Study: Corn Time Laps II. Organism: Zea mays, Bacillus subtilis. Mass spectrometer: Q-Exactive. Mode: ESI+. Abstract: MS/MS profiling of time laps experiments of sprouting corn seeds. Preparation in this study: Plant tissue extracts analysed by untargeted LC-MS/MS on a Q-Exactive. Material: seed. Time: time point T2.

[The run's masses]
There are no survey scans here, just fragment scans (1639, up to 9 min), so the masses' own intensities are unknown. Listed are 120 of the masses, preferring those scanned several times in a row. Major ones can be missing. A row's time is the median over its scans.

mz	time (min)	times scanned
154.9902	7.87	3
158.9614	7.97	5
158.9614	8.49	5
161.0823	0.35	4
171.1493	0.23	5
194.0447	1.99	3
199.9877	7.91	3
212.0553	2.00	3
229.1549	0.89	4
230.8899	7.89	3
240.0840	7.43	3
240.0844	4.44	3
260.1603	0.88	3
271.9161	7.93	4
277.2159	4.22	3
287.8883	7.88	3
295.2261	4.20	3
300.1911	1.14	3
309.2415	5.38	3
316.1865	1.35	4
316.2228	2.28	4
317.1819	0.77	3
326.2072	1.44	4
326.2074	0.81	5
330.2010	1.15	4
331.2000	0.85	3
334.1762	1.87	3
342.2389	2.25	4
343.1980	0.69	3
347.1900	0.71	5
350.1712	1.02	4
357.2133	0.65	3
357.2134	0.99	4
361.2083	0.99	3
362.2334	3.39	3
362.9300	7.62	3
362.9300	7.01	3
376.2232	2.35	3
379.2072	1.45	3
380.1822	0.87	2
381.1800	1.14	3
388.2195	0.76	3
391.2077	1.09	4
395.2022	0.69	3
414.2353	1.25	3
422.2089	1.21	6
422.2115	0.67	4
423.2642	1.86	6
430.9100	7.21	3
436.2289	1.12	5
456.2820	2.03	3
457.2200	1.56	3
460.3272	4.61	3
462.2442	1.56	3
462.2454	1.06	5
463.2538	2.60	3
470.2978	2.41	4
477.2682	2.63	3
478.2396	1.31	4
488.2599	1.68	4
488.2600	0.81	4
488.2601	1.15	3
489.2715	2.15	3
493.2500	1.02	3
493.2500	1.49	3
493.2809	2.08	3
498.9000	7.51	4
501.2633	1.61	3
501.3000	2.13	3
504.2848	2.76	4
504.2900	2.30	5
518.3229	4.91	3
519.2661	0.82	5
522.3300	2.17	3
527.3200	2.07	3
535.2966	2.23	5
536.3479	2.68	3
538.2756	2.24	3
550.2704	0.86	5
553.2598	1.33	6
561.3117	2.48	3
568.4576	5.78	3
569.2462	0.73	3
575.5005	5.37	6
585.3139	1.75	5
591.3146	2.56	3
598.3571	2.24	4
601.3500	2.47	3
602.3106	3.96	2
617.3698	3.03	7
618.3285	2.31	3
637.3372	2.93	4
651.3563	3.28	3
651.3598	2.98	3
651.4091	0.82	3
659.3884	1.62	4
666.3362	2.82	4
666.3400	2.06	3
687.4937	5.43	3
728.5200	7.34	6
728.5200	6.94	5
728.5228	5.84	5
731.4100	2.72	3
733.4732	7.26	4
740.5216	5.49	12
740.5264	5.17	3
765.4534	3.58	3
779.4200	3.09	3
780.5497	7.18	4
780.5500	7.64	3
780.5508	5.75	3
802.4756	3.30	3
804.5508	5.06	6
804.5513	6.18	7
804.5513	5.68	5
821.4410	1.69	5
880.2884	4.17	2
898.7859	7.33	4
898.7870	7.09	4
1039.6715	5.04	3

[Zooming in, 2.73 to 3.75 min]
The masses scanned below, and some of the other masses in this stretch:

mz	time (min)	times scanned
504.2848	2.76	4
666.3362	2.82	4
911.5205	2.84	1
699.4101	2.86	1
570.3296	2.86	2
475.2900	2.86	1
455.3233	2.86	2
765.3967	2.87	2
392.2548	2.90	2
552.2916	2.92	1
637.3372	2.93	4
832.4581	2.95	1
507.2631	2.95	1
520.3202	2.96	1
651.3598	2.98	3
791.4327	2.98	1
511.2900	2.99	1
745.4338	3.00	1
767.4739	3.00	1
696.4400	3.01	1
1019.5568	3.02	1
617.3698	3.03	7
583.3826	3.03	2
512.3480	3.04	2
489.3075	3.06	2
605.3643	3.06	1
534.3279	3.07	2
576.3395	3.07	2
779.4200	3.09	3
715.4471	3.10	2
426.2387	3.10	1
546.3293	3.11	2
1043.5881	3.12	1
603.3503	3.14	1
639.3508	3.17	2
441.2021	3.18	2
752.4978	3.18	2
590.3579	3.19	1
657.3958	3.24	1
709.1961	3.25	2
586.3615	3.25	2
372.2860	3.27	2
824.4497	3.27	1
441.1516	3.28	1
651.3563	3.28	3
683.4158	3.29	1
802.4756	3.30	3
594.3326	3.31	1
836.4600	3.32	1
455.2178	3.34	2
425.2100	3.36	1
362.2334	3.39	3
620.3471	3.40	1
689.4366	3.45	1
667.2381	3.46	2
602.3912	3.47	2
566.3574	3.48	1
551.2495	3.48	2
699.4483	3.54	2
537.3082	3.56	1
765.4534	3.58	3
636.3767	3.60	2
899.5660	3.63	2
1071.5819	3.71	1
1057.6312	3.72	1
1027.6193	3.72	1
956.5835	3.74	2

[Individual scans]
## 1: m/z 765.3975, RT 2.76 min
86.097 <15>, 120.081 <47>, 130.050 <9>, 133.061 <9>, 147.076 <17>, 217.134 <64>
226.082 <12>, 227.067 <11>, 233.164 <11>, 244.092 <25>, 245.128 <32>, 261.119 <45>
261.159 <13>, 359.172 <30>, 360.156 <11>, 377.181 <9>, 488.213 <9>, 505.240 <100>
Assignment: Ion formula probably C38H53N8O9+. A better scan would help confirm this. Confidence 0.64.
Peak assignments: 86.097 = C5H12N+; 120.081 = C8H10N+; 130.050 = C5H8NO3+; 133.061 = C4H9N2O3+; 147.076 = C5H11N2O3+; 217.134 = C13H17N2O+; 233.164 = C14H21N2O+; 244.092 = C9H14N3O5+; 245.128 = C14H17N2O2+; 261.159 = C15H21N2O2+

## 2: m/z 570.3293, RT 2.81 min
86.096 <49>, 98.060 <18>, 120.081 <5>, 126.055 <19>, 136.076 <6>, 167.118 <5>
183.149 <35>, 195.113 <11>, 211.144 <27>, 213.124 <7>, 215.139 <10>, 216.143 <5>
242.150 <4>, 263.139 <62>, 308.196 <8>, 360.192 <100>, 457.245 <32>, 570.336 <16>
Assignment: Ion C30H44N5O6+, likely [M+H]+ of C30H43N5O6; structure open. Confidence 0.89. Likely class: Polypeptides.
Peak assignments: 86.096 = C5H12N+; 98.060 = C5H8NO+; 120.081 = C8H10N+; 126.055 = C6H8NO2+; 136.076 = C8H10NO+; 167.118 = C9H15N2O+; 183.149 = C10H19N2O+; 195.113 = C10H15N2O2+; 211.144 = C11H19N2O2+; 213.124 = C10H17N2O3+; 215.139 = C10H19N2O3+; 242.150 = C11H20N3O3+; 263.139 = C14H19N2O3+; 308.196 = C16H26N3O3+; 360.192 = C19H26N3O4+; 457.245 = C24H33N4O5+ loss of C6H11NO

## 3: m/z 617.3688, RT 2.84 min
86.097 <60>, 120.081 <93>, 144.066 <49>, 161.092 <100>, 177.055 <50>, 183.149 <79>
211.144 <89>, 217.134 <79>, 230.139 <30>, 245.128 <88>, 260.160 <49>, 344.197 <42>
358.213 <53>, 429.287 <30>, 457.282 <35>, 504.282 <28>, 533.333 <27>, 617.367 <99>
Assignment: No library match. Formula: undetermined. By mass alone: 144.066 C6H10NO3+, 120.081 C8H10N+, 86.097 C5H12N+.

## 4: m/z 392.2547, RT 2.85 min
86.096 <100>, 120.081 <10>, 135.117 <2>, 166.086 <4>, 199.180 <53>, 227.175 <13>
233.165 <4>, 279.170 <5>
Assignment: [M+H]+ of C21H33N3O4; a weak lead is Leu-Leu-Phe, CC(C)CC(N)C(=O)NC(CC(C)C)C(=O)NC(Cc1ccccc1)C(=O)O or something close to it. Confidence 0.52. Likely class: Polypeptides.
Peak assignments: 86.096 = C5H12N+; 120.081 = C8H10N+; 199.180 = C11H23N2O+ loss of C10H11NO3; 227.175 = C12H23N2O2+ loss of C9H11NO2; 279.170 = C15H23N2O3+ loss of C6H11NO
Possible structures for C21H33N3O4 [M+H]+ (probability): Leu-Leu-Phe, CC(C)CC(N)C(=O)NC(CC(C)C)C(=O)NC(Cc1ccccc1)C(=O)O (0.21); Ile-Leu-Phe, CCC(C)C(N)C(=O)NC(CC(C)C)C(=O)NC(Cc1ccccc1)C(=O)O (0.05); Leu-Ile-Phe, CCC(C)C(NC(=O)C(N)CC(C)C)C(=O)NC(Cc1ccccc1)C(=O)O (0.05); Ile-Ile-Phe, CCC(C)C(N)C(=O)NC(C(=O)NC(Cc1ccccc1)C(=O)O)C(C)CC (0.04); other (0.65)

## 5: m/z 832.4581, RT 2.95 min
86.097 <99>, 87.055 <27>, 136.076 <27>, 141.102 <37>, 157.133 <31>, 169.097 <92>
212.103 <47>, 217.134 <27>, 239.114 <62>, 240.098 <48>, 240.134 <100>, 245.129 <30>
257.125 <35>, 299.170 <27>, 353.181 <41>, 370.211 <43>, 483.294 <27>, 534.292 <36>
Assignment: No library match. Formula: undetermined. By mass alone: 87.055 C3H7N2O+, 86.097 C5H12N+.

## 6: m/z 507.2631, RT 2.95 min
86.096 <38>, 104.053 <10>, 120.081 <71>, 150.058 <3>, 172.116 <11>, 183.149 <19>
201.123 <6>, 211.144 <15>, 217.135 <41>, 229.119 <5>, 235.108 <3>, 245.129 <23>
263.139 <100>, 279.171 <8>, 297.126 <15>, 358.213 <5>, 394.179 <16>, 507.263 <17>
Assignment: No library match. Formula: undetermined. By mass alone: 120.081 C8H10N+, 86.096 C5H12N+.

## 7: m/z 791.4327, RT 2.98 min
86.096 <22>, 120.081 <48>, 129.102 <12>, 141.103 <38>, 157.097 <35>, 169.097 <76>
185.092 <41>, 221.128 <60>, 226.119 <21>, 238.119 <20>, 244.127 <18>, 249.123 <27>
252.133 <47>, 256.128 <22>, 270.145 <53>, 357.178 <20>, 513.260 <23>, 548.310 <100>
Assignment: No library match. Formula: undetermined. By mass alone: 120.081 C8H10N+, 86.096 C5H12N+.

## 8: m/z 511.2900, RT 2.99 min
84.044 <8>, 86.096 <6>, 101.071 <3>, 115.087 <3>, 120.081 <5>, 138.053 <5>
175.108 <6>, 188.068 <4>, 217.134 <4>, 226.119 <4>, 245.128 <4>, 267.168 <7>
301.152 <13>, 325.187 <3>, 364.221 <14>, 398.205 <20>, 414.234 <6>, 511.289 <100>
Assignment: Ion C26H40N4NaO5+, likely [M+Na]+ of C26H40N4O5; structure open. Another ion of the same compound would help confirm this. Confidence 0.73.
Peak assignments: 84.044 = C4H6NO+; 86.096 = C5H12N+; 101.071 = C4H9N2O+; 115.087 = C5H11N2O+; 120.081 = C8H10N+; 138.053 = C5H9NNaO2+; 175.108 = C7H15N2O3+; 188.068 = C9H11NNaO2+; 217.134 = C13H17N2O+; 226.119 = C10H16N3O3+; 245.128 = C14H17N2O2+; 414.234 = C21H33N3NaO4+ loss of C5H7NO; 511.289 = precursor

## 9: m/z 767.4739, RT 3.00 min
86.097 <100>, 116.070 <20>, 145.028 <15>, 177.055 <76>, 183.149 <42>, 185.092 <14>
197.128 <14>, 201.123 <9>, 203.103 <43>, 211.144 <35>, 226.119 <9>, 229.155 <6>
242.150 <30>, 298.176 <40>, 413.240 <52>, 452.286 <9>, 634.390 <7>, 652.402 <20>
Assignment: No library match. Formula: undetermined. By mass alone: 116.070 C5H10NO2+, 86.097 C5H12N+.

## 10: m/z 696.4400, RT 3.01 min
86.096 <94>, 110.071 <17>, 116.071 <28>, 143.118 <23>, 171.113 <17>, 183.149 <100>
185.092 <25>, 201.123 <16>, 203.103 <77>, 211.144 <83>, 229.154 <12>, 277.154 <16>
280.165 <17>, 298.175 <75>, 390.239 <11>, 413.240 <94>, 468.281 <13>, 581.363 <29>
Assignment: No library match. Formula: undetermined. By mass alone: 116.071 C5H10NO2+, 86.096 C5H12N+.

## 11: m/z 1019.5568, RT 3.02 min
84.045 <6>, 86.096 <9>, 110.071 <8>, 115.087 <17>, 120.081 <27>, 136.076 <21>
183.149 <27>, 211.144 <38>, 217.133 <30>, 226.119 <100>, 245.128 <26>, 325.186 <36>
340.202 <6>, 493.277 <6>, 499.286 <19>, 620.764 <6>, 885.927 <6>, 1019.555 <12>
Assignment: Ion formula probably C51H75N10O12+. Confidence 0.54.
Peak assignments: 84.045 = C4H6NO+; 86.096 = C5H12N+; 110.071 = C5H8N3+; 115.087 = C5H11N2O+; 120.081 = C8H10N+; 136.076 = C8H10NO+; 183.149 = C10H19N2O+; 211.144 = C11H19N2O2+; 217.133 = C13H17N2O+; 226.119 = C10H16N3O3+; 245.128 = C14H17N2O2+; 340.202 = C20H26N3O2+; 1019.555 = precursor

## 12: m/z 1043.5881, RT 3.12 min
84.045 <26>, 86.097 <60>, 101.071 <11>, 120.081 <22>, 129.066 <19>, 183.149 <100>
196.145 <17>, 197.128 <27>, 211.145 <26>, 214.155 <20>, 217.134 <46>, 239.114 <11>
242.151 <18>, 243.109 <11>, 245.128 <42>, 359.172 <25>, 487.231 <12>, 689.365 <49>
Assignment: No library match. Formula: undetermined. By mass alone: 120.081 C8H10N+, 101.071 C4H9N2O+, 86.097 C5H12N+, 84.045 C4H6NO+.

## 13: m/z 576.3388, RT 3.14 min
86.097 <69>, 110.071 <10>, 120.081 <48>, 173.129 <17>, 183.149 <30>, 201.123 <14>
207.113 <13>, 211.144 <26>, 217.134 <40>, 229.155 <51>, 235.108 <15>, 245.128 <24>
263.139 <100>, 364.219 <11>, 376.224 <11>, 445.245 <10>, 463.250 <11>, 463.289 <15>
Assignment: Ion C29H46N5O7+, likely [M+H]+ of C29H45N5O7; structure open. Confidence 0.92. Likely class: Polypeptides. A better scan would help confirm this.
Peak assignments: 86.097 = C5H12N+; 110.071 = C5H8N3+; 120.081 = C8H10N+; 173.129 = C8H17N2O2+; 183.149 = C10H19N2O+; 201.123 = C9H17N2O3+; 207.113 = C11H15N2O2+; 211.144 = C11H19N2O2+; 217.134 = C13H17N2O+; 229.155 = C11H21N2O3+; 235.108 = C12H15N2O3+; 245.128 = C14H17N2O2+; 263.139 = C14H19N2O3+; 364.219 = C14H30N5O6+; 376.224 = C20H30N3O4+; 445.245 = C23H33N4O5+ loss of C6H13NO2; 463.289 = C24H39N4O5+ loss of C5H7NO2

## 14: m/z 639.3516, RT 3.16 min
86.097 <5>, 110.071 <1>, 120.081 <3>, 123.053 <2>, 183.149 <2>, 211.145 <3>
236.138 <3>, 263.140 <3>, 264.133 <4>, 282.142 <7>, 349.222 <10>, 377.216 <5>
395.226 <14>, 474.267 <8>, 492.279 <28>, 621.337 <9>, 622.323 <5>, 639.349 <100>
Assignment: Ion formula probably C31H48N6NaO7+. Another ion of the same compound would help confirm this. Confidence 0.67.
Peak assignments: 86.097 = C5H12N+; 110.071 = C5H8N3+; 120.081 = C8H10N+; 123.053 = C4H8N2NaO+; 183.149 = C10H19N2O+; 236.138 = C10H19N3NaO2+; 621.337 = C31H46N6NaO6+ loss of H2O; 622.323 = C31H45N5NaO7+ loss of NH3; 639.349 = precursor

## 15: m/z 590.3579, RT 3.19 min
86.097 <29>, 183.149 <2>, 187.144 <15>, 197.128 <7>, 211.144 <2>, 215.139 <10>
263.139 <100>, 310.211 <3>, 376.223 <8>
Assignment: Ion C30H48N5O7+, likely [M+H]+ of C30H47N5O7; structure open. Confidence 0.83. Likely class: Polypeptides. A better scan would help confirm this.
Peak assignments: 86.097 = C5H12N+; 187.144 = C9H19N2O2+; 197.128 = C10H17N2O2+; 215.139 = C10H19N2O3+; 263.139 = C14H19N2O3+; 376.223 = C20H30N3O4+

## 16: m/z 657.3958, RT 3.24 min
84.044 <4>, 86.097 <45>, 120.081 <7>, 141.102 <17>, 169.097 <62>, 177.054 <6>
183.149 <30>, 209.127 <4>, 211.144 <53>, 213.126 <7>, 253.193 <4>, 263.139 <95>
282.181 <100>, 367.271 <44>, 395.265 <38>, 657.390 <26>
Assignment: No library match. Formula: undetermined. By mass alone: 120.081 C8H10N+, 86.097 C5H12N+.

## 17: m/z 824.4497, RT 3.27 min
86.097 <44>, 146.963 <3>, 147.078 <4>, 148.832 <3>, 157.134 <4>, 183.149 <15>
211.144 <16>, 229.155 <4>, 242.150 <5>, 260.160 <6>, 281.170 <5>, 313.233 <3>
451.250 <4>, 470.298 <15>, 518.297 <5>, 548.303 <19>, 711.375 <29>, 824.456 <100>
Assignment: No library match. Formula: undetermined. By mass alone: 157.134 C8H17N2O+, 86.097 C5H12N+.

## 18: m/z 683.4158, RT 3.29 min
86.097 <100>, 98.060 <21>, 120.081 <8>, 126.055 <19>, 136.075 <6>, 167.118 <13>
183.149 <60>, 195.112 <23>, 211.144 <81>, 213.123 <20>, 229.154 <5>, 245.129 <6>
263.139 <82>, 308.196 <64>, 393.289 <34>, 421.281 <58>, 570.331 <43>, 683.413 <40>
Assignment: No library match. Formula: undetermined. By mass alone: 120.081 C8H10N+, 86.097 C5H12N+.

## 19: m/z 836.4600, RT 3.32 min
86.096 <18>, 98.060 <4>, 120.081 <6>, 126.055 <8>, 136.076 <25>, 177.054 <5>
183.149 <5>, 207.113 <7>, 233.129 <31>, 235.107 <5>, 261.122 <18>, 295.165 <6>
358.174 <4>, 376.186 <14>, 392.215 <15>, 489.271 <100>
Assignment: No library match. Formula: undetermined. By mass alone: 120.081 C8H10N+, 86.096 C5H12N+.

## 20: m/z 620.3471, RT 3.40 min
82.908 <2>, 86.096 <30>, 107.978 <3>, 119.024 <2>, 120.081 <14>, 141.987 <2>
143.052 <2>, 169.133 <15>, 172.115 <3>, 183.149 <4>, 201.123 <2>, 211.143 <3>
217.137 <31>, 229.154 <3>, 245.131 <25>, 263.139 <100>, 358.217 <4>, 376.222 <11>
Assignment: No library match. Formula: undetermined. By mass alone: 120.081 C8H10N+, 86.096 C5H12N+.

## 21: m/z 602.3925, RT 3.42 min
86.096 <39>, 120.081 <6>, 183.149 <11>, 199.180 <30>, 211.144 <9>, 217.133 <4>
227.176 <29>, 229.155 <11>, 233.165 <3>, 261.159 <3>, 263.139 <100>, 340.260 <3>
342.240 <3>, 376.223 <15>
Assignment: Ion C32H52N5O6+, likely [M+H]+ of C32H51N5O6; structure open. Confidence 0.91. Likely class: Polypeptides. A better scan would help confirm this.
Peak assignments: 86.096 = C5H12N+; 120.081 = C8H10N+; 183.149 = C10H19N2O+; 199.180 = C11H23N2O+; 211.144 = C11H19N2O2+; 217.133 = C13H17N2O+; 227.176 = C12H23N2O2+; 229.155 = C11H21N2O3+; 263.139 = C14H19N2O3+; 376.223 = C20H30N3O4+

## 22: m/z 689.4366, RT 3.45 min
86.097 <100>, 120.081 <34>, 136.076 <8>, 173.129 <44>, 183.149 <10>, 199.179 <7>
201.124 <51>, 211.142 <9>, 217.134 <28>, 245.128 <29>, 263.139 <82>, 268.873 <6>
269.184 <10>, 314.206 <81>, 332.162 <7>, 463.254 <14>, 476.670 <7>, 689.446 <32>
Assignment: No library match. Formula: undetermined. By mass alone: 120.081 C8H10N+, 86.097 C5H12N+.

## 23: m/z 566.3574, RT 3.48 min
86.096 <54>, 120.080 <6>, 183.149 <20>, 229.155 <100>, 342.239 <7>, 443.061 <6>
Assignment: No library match. Formula: undetermined. By mass alone: 120.080 C8H10N+, 86.096 C5H12N+.

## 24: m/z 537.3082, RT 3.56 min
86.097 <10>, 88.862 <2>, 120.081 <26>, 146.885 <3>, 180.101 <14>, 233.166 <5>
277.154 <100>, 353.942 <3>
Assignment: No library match. Formula: undetermined. By mass alone: 120.081 C8H10N+, 86.097 C5H12N+.

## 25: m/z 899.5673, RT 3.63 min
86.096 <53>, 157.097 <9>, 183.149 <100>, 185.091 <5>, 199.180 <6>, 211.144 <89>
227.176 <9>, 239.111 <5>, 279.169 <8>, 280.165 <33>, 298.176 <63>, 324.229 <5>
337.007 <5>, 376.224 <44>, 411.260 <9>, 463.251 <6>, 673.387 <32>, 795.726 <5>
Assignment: Ion C46H75N8O10+, likely [M+H]+ of C46H74N8O10; structure open. Confidence 0.83.
Peak assignments: 86.096 = C5H12N+; 157.097 = C7H13N2O2+; 183.149 = C10H19N2O+; 185.091 = C8H13N2O3+; 199.180 = C11H23N2O+; 211.144 = C11H19N2O2+; 227.176 = C12H23N2O2+; 280.165 = C14H22N3O3+; 324.229 = C17H30N3O3+; 673.387 = C29H53N8O10+

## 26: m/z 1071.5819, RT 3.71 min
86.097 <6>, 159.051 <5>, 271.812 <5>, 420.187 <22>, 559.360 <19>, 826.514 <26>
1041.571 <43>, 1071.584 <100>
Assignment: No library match. Formula: undetermined. Precursor loses CH2O to 1041.571. By mass alone: 86.097 C5H12N+.

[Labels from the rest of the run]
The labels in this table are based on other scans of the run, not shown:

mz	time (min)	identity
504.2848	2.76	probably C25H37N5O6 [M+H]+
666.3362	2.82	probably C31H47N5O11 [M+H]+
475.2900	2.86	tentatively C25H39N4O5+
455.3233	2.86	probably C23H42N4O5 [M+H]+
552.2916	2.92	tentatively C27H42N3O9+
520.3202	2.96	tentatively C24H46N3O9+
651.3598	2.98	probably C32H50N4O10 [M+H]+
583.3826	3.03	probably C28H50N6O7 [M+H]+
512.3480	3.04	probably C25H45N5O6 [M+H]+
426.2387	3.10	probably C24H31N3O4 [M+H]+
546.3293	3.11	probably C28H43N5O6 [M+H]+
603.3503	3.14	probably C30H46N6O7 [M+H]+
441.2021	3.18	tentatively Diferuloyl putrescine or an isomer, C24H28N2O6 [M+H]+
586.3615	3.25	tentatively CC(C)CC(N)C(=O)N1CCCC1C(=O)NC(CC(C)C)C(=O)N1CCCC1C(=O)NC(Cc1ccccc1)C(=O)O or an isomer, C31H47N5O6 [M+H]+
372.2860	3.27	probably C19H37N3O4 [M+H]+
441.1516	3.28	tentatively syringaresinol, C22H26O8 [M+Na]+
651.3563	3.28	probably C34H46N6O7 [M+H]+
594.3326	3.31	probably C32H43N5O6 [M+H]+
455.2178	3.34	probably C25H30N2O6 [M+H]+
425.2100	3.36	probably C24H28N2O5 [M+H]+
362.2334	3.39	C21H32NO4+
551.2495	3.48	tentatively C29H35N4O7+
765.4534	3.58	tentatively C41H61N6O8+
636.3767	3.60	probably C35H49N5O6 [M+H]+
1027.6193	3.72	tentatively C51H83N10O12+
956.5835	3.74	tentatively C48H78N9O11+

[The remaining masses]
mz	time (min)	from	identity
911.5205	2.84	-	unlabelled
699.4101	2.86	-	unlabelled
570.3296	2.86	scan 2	probably C30H43N5O6 [M+H]+
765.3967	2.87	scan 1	tentatively C38H53N8O9+
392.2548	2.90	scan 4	tentatively Leu-Leu-Phe or an isomer, C21H33N3O4 [M+H]+
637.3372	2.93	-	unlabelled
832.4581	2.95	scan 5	unlabelled
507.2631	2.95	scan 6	unlabelled
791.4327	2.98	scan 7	unlabelled
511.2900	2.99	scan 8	probably C26H40N4O5 [M+Na]+
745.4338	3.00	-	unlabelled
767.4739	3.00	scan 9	unlabelled
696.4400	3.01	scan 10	unlabelled
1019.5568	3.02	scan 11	tentatively C51H75N10O12+
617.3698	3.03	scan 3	unlabelled
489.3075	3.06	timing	probably [M+H]+ of the molecule that gives 511.2900 (C26H40N4O5)
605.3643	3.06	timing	probably [M+Na]+ of the molecule that gives 583.3826 (C28H50N6O7)
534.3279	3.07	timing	probably [M+Na]+ of the molecule that gives 512.3480 (C25H45N5O6)
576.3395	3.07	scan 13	probably C29H45N5O7 [M+H]+
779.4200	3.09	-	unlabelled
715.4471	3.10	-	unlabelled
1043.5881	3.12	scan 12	unlabelled
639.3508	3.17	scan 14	tentatively C31H48N6NaO7+
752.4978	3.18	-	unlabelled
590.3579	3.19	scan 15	probably C30H47N5O7 [M+H]+
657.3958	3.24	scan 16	unlabelled
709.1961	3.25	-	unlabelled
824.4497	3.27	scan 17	unlabelled
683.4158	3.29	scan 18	unlabelled
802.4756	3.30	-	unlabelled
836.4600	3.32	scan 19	unlabelled
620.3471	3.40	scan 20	unlabelled
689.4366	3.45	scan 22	unlabelled
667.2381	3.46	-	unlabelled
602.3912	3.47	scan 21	probably C32H51N5O6 [M+H]+
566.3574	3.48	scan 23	unlabelled
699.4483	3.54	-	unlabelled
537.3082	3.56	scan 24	unlabelled
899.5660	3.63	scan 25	probably C46H74N8O10 [M+H]+
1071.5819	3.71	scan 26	unlabelled
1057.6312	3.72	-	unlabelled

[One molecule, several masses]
- At 2.99 min, 2 masses probably come from one molecule, C26H40N4O5: 511.2900 [M+Na]+ and 489.3075 [M+H]+.
- At 3.03 min, 2 masses probably come from one molecule, C28H50N6O7: 583.3826 [M+H]+ and 605.3643 [M+Na]+.
- At 3.04 min, 2 masses probably come from one molecule, C25H45N5O6: 512.3480 [M+H]+ and 534.3279 [M+Na]+.